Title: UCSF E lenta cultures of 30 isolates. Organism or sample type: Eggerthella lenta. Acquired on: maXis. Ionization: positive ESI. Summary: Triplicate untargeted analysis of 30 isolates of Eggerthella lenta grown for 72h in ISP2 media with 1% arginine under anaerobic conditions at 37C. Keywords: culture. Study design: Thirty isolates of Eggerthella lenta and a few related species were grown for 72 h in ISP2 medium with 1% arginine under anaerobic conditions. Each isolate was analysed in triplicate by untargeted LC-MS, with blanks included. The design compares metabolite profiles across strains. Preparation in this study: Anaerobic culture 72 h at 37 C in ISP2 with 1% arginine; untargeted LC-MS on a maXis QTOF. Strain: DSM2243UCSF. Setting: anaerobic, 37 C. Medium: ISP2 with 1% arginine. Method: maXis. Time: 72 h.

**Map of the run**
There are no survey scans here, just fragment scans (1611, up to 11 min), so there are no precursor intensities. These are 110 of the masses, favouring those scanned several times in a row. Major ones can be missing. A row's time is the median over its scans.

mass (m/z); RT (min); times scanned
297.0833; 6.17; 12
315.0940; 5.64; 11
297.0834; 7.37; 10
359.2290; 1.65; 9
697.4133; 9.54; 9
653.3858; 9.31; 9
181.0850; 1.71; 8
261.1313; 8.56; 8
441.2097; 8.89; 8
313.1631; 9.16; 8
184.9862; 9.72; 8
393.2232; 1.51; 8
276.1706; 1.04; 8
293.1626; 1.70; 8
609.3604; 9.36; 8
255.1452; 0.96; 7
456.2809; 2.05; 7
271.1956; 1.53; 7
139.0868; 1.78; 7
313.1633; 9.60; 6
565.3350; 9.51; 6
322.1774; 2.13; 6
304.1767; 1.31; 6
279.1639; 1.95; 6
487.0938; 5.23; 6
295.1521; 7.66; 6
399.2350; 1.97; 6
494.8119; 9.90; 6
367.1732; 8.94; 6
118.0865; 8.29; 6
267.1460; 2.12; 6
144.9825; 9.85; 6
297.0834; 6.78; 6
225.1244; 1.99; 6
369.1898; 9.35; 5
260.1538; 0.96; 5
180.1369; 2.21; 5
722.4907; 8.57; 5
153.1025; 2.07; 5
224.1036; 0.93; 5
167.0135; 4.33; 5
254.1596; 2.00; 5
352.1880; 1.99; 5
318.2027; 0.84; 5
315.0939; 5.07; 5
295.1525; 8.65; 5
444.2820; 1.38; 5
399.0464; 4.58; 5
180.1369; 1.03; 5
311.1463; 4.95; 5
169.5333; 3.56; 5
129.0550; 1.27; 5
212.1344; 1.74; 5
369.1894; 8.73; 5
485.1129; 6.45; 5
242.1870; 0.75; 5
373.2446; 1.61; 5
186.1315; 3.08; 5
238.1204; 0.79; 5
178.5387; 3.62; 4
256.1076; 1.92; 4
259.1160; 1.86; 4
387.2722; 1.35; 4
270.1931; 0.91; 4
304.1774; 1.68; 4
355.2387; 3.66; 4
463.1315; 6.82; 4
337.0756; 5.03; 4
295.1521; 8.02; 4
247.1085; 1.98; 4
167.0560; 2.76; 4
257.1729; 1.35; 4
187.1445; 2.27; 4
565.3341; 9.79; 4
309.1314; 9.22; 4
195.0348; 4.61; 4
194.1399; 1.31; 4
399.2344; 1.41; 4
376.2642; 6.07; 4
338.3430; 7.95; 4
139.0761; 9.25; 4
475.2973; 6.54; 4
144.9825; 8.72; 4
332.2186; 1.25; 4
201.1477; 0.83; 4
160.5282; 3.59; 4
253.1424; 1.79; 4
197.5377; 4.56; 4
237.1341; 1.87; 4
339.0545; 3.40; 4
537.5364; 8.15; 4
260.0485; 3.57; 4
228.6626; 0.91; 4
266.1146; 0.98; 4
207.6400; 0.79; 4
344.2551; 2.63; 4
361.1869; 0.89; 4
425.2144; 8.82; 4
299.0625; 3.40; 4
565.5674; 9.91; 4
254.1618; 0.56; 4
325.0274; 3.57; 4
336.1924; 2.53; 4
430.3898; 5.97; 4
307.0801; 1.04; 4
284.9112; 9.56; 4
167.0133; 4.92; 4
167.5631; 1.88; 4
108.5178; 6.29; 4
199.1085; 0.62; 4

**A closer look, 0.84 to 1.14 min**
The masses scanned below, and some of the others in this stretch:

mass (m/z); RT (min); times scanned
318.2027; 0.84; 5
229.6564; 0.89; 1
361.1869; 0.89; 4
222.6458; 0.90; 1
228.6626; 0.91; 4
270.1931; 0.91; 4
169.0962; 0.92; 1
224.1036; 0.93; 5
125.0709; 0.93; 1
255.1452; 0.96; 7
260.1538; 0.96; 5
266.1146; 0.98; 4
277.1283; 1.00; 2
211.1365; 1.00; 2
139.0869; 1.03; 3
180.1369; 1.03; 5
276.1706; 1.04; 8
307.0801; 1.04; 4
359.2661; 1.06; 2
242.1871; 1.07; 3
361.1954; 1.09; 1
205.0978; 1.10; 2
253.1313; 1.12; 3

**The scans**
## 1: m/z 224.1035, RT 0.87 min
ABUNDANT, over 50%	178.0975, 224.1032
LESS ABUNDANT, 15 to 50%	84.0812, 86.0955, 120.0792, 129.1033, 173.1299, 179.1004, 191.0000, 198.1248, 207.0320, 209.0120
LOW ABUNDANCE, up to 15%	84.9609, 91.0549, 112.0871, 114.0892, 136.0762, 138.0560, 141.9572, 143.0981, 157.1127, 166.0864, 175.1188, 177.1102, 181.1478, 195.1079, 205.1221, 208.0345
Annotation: C10H14N3O3+; most likely C10H13N3O3 as [M+H]+. No structure assigned.

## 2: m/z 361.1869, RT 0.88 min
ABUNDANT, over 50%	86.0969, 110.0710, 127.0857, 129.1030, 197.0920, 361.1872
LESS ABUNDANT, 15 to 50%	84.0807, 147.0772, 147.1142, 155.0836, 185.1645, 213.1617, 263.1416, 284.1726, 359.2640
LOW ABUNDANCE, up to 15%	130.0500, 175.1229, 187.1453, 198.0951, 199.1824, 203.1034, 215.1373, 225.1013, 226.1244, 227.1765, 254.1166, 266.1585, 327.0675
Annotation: Small ions: 130.0500 C5H8NO3+, 129.1030 C6H13N2O+, 110.0710 C5H8N3+, 86.0969 C5H12N+, 84.0807 C5H10N+. Often a marker: 110.0710 (histidine immonium), 86.0969 (leucine or isoleucine immonium), 84.0807 (lysine or pipecolate immonium); isomers are possible. No formula scored well. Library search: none.

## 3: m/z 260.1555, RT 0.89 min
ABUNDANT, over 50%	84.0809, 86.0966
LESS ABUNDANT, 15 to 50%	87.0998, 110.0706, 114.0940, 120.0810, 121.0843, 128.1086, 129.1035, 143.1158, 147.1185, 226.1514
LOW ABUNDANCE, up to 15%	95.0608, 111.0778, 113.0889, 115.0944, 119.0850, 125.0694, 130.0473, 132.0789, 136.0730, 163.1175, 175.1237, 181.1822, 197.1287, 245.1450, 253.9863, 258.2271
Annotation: Small ions: 95.0608 C5H7N2+. No formula scored well. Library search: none.

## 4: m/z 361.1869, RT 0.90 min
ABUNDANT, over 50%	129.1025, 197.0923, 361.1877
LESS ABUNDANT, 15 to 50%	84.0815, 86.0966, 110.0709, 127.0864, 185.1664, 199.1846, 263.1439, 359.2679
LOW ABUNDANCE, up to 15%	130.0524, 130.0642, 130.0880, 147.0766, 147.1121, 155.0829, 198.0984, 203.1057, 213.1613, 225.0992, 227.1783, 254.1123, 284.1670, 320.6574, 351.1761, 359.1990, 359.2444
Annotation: Small ions: 147.1121 C6H15N2O2+, 147.0766 C5H11N2O3+, 110.0709 C5H8N3+, 86.0966 C5H12N+, 84.0815 C5H10N+. Often a marker: 110.0709 (histidine immonium), 86.0966 (leucine or isoleucine immonium), 84.0815 (lysine or pipecolate immonium); isomers are possible. No formula scored well. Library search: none.

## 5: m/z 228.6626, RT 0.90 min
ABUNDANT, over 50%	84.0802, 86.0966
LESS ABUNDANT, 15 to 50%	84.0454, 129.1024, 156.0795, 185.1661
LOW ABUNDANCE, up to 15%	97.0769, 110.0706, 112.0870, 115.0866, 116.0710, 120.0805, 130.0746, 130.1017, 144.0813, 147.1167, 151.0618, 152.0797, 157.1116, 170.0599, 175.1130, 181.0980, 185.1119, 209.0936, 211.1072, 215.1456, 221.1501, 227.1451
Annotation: No formula scored well. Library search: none.

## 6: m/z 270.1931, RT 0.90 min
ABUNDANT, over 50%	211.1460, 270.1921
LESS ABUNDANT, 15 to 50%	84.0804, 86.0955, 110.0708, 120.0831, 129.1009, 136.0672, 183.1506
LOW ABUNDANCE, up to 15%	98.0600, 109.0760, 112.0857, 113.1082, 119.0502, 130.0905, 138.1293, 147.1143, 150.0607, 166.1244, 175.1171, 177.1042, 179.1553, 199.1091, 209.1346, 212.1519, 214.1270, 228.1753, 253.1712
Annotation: The ion is C12H24N5O2+. This scan alone may not settle the call.

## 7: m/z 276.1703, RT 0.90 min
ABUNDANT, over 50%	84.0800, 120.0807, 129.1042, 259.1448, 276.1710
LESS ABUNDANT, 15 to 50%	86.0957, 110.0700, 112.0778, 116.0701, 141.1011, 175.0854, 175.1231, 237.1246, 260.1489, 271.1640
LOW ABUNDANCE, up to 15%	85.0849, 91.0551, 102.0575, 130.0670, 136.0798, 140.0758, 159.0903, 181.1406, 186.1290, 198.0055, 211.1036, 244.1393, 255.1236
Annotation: The ion is C15H22N3O2+. This scan alone may not settle the call.

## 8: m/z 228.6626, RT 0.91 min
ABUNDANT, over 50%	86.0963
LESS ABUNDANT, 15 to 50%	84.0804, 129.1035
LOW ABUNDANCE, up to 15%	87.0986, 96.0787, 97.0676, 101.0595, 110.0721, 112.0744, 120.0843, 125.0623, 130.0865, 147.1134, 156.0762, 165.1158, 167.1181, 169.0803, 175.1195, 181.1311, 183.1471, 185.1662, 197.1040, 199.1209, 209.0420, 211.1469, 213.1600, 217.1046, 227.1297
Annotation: No formula scored well. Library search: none.

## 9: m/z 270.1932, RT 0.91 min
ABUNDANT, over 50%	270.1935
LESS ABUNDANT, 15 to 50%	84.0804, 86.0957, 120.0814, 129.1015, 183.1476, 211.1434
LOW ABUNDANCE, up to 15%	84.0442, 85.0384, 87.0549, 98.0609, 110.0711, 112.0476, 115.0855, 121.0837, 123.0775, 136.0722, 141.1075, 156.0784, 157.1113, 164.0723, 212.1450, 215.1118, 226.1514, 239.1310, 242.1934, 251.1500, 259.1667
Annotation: C12H24N5O2+; most likely C12H23N5O2 as [M+H]+. No structure assigned. This scan alone may not settle the call.
Annotated peaks:
- 84.0442 C4H6NO+
- 84.0804 C5H10N+
- 86.0957 C5H12N+
- 87.0549 C3H7N2O+
- 98.0609 C5H8NO+
- 110.0711 C5H8N3+
- 120.0814 C8H10N+
- 270.1935 C12H24N5O2+ (precursor)
Candidates for C12H23N5O2 [M+H]+, with the chance of each:
- cyclo(L-Leu-Arg), CC(C)CC1NC(=O)C(CCCNC(=N)N)NC1=O: 15%
- CCC(C)C1NC(=O)C(CCCNC(=N)N)NC1=O (in silico): 5%
- not listed: 80%

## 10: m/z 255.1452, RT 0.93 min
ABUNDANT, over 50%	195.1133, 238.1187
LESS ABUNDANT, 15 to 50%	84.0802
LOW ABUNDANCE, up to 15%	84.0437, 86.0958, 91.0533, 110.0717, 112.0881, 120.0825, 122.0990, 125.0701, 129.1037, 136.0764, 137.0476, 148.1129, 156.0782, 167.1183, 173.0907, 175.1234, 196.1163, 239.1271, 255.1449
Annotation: Best ion formula, uncertain: C11H19N4O3+.
Annotated peaks:
- 84.0437 C4H6NO+
- 84.0802 C5H10N+
- 86.0958 C5H12N+
- 110.0717 C5H8N3+
- 148.1129 C10H14N+
- 167.1183 C9H15N2O+ (C2H4N2O2 lost)
- 195.1133 C10H15N2O2+ (CH4N2O lost)
- 238.1187 C11H16N3O3+ (NH3 lost)
- 239.1271 C11H17N3O3+•
- 255.1449 C11H19N4O3+ (precursor)

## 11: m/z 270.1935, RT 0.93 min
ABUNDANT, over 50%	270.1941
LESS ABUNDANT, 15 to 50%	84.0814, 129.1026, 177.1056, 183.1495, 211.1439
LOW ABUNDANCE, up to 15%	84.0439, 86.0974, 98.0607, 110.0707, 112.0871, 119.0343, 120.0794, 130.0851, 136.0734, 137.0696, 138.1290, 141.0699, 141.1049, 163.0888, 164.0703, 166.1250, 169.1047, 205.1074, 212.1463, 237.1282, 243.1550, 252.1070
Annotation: The ion is C12H24N5O2+. This scan alone may not settle the call.

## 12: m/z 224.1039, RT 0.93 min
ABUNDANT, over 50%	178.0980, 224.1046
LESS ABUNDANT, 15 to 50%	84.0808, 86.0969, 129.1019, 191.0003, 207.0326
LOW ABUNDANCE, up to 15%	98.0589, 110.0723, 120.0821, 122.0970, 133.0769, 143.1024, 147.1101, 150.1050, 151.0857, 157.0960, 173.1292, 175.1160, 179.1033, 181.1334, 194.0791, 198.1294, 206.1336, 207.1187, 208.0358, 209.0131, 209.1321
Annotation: C10H14N3O3+; most likely C10H13N3O3 as [M+H]+. No structure assigned.

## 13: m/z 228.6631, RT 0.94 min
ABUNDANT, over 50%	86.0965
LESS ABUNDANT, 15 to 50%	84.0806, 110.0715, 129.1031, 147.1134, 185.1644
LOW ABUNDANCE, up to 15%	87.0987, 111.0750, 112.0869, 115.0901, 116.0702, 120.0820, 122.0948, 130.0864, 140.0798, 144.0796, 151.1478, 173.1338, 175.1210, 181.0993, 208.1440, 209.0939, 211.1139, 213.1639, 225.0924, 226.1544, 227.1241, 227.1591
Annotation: No formula scored well. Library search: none.

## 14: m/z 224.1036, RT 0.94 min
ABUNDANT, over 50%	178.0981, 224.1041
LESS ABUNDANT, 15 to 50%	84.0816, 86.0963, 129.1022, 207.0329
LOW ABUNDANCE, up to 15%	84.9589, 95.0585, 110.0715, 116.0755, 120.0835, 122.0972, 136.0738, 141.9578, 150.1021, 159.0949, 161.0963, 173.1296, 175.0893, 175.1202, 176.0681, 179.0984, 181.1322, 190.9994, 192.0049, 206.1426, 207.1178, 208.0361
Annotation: C10H14N3O3+; most likely C10H13N3O3 as [M+H]+. No structure assigned.
Annotated peaks:
- 84.0816 C5H10N+
- 110.0715 C5H8N3+
- 122.0972 C8H12N+
- 150.1021 C8H12N3+ (C2H2O3 lost)
- 178.0981 C9H12N3O+ (CH2O2 lost)
- 224.1041 C10H14N3O3+ (precursor)
Candidates for C10H13N3O3 [M+H]+, with the chance of each:
- 2-(but-2-enoylamino)-3-(1H-imidazol-5-yl)propanoic acid, CC=CC(=O)NC(Cc1cnc[nH]1)C(=O)O (in silico): 15%
- C=C(C)C(=O)NC(Cc1cnc[nH]1)C(=O)O: 4%
- not listed: 81%

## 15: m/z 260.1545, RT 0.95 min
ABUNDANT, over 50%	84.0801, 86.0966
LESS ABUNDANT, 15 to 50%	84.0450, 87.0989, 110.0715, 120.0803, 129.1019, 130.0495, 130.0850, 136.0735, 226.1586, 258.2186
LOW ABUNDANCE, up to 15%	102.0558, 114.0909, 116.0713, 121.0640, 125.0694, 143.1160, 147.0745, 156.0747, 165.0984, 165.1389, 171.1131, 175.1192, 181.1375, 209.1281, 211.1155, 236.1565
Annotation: Small ions: 165.1389 C10H17N2+, 86.0966 C5H12N+, 84.0450 C4H6NO+. Often a marker: 86.0966 (leucine or isoleucine immonium), 84.0450 (glutamate or glutamine fragment); isomers are possible. No formula scored well. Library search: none.

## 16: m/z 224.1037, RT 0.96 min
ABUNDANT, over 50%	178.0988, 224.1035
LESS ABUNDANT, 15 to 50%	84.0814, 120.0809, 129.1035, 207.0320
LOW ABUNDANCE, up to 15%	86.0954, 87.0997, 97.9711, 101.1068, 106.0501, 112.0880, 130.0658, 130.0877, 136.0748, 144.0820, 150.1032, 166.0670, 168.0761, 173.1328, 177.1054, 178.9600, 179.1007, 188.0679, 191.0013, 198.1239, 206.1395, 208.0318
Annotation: C10H14N3O3+; most likely C10H13N3O3 as [M+H]+. No structure assigned.
Annotated peaks:
- 84.0814 C5H10N+
- 106.0501 C3H8NO3+
- 112.0880 C5H10N3+
- 120.0809 C8H10N+
- 130.0658 C9H8N+ (CH6N2O3 lost)
- 150.1032 C8H12N3+ (C2H2O3 lost)
- 168.0761 C7H10N3O2+ (C3H4O lost)
- 178.0988 C9H12N3O+ (CH2O2 lost)
- 224.1035 C10H14N3O3+ (precursor)
Candidates for C10H13N3O3 [M+H]+, with the chance of each:
- 2-(but-2-enoylamino)-3-(1H-imidazol-5-yl)propanoic acid, CC=CC(=O)NC(Cc1cnc[nH]1)C(=O)O (in silico): 15%
- C=C(C)C(=O)NC(Cc1cnc[nH]1)C(=O)O: 4%
- not listed: 81%

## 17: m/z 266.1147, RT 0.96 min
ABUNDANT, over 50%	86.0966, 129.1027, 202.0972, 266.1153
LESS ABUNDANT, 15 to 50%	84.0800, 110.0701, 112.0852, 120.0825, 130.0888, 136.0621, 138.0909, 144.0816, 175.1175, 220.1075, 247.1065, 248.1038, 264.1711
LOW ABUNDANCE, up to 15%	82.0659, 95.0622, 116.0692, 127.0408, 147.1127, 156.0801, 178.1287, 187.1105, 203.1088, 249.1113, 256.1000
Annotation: Best ion formula, uncertain: C12H16N3O4+.
Annotated peaks:
- 82.0659 C5H8N+
- 84.0800 C5H10N+
- 86.0966 C5H12N+
- 129.1027 C6H13N2O+
- 138.0909 C8H12NO+
- 144.0816 C10H10N+
- 156.0801 C11H10N+
- 187.1105 C11H13N3+•
- 202.0972 C11H12N3O+ (CH2O2 + H2O lost)
- 220.1075 C11H14N3O2+ (CH2O2 lost)
- 248.1038 C12H14N3O3+ (H2O lost)
- 249.1113 C12H15N3O3+•
- 266.1153 C12H16N3O4+ (precursor)
Candidates for C12H15N3O4 [M+H]+, with the chance of each:
- O=C(O)C(Cc1cnc[nH]1)NCc1ccc(CO)o1: 19%
- not listed: 81%

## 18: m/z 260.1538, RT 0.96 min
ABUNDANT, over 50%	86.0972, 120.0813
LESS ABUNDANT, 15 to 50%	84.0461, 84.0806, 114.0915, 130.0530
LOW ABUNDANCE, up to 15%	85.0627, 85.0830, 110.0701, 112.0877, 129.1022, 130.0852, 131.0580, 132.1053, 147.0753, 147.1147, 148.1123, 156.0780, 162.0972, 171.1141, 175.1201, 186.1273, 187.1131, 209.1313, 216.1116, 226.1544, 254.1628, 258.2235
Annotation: Small ions: 86.0972 C5H12N+, 84.0806 C5H10N+. Often a marker: 86.0972 (leucine or isoleucine immonium), 84.0806 (lysine or pipecolate immonium); isomers are possible. No formula scored well. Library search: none.

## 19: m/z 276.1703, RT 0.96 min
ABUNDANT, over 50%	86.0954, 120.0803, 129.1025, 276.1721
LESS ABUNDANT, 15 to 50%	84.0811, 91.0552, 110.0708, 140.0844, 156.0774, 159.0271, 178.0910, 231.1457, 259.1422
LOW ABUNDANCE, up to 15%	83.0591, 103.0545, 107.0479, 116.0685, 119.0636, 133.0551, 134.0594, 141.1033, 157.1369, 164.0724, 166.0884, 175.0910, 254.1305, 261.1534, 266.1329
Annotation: Best ion formula, uncertain: C15H22N3O2+.
Annotated peaks:
- 84.0811 C5H10N+
- 91.0552 C7H7+
- 103.0545 C8H7+
- 107.0479 C5H5N3+•
- 110.0708 C5H8N3+
- 120.0803 C8H10N+
- 129.1025 C6H13N2O+
- 134.0594 C8H8NO+
- 141.1033 C7H13N2O+
- 156.0774 C6H10N3O2+
- 276.1721 C15H22N3O2+ (precursor)
Candidates for C15H21N3O2 [M+H]+, with the chance of each:
- CC1(C(N)=O)CCCN1C(=O)CNCc1ccccc1 (in silico): 11%
- 3-(4-aminobutyl)-6-benzylpiperazine-2,5-dione, NCCCCC1NC(=O)C(Cc2ccccc2)NC1=O: 7%
- not listed: 82%

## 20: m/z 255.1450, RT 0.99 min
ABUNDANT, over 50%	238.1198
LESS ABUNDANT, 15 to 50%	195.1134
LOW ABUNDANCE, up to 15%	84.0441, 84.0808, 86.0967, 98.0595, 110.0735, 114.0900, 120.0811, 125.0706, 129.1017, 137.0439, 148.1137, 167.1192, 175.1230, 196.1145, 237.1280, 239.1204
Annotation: C11H19N4O3+; most likely C11H18N4O3 as [M+H]+. No structure assigned.
Annotated peaks:
- 84.0808 C5H10N+
- 125.0706 C6H9N2O+
- 167.1192 C9H15N2O+ (C2H4N2O2 lost)
- 195.1134 C10H15N2O2+ (CH4N2O lost)
- 238.1198 C11H16N3O3+ (NH3 lost)
Candidates for C11H18N4O3 [M+H]+, with the chance of each:
- NC(=O)NCCCC1NC(=O)C2CCCN2C1=O (in silico): 22%
- not listed: 78%

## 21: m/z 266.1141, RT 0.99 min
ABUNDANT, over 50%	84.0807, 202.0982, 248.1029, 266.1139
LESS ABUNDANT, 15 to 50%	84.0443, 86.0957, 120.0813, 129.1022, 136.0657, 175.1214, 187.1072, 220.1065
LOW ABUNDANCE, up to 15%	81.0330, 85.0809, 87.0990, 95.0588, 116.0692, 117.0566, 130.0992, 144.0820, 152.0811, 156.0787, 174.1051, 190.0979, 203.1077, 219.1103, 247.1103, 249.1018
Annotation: Best ion formula, uncertain: C12H16N3O4+.
Annotated peaks:
- 81.0330 C5H5O+
- 84.0443 C4H6NO+
- 84.0807 C5H10N+
- 86.0957 C5H12N+
- 120.0813 C8H10N+
- 129.1022 C6H13N2O+
- 144.0820 C10H10N+
- 190.0979 C10H12N3O+ (C2H4O3 lost)
- 202.0982 C11H12N3O+ (CH2O2 + H2O lost)
- 248.1029 C12H14N3O3+ (H2O lost)
- 266.1139 C12H16N3O4+ (precursor)
Candidates for C12H15N3O4 [M+H]+, with the chance of each:
- O=C(O)C(Cc1cnc[nH]1)NCc1ccc(CO)o1: 19%
- not listed: 81%

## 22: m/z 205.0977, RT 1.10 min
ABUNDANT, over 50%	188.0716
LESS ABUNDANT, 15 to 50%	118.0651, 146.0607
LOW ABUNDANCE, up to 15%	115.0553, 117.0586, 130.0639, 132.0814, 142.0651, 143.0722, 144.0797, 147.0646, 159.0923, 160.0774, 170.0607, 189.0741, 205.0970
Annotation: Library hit: Tryptophan; C11H12N2O2; [M+H]+; NC(Cc1c[nH]c2ccccc12)C(=O)O. Ambiguous: O=C(O)CNCc1c[nH]c2ccccc12 fits too.
Annotated peaks:
- 115.0553 C9H7+ (C2H6N2O2 lost)
- 118.0651 C8H8N+ (C3H5NO2 lost)
- 132.0814 C9H10N+ (C2H3NO2 lost)
- 142.0651 C10H8N+ (CH5NO2 lost)
- 146.0607 C9H8NO+ (C2H5NO lost)
- 159.0923 C10H11N2+ (CH2O2 lost)
- 170.0607 C11H8NO+ (H2O + NH3 lost)
- 188.0716 C11H10NO2+ (NH3 lost)
- 205.0970 C11H13N2O2+ (precursor)

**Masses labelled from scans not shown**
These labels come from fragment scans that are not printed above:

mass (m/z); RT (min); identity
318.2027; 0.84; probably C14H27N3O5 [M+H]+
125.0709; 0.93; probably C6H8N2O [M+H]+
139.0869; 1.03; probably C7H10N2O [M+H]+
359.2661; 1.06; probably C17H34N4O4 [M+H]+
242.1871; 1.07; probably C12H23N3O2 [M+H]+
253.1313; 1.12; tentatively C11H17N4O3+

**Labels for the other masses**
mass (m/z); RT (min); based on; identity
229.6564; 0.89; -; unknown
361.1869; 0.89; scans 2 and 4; unknown
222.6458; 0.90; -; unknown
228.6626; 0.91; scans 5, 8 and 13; unknown
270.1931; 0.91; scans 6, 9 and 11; probably C12H23N5O2 [M+H]+
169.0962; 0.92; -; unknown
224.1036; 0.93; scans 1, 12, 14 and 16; probably C10H13N3O3 [M+H]+
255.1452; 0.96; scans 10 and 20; probably C11H18N4O3 [M+H]+
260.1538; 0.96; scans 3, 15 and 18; unknown
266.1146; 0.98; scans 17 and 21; tentatively C12H16N3O4+
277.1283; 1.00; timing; probably [M+Na]+ of the molecule that gives 255.1452 (C11H18N4O3)
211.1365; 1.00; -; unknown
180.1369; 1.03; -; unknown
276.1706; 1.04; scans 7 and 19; probably C15H22N3O2+
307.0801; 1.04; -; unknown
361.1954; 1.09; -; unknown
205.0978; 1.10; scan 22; putatively Tryptophan or an isomer, C11H12N2O2 [M+H]+

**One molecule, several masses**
- At 0.96 min, 2 masses probably come from one molecule, C11H18N4O3: 255.1452 [M+H]+ and 277.1283 [M+Na]+.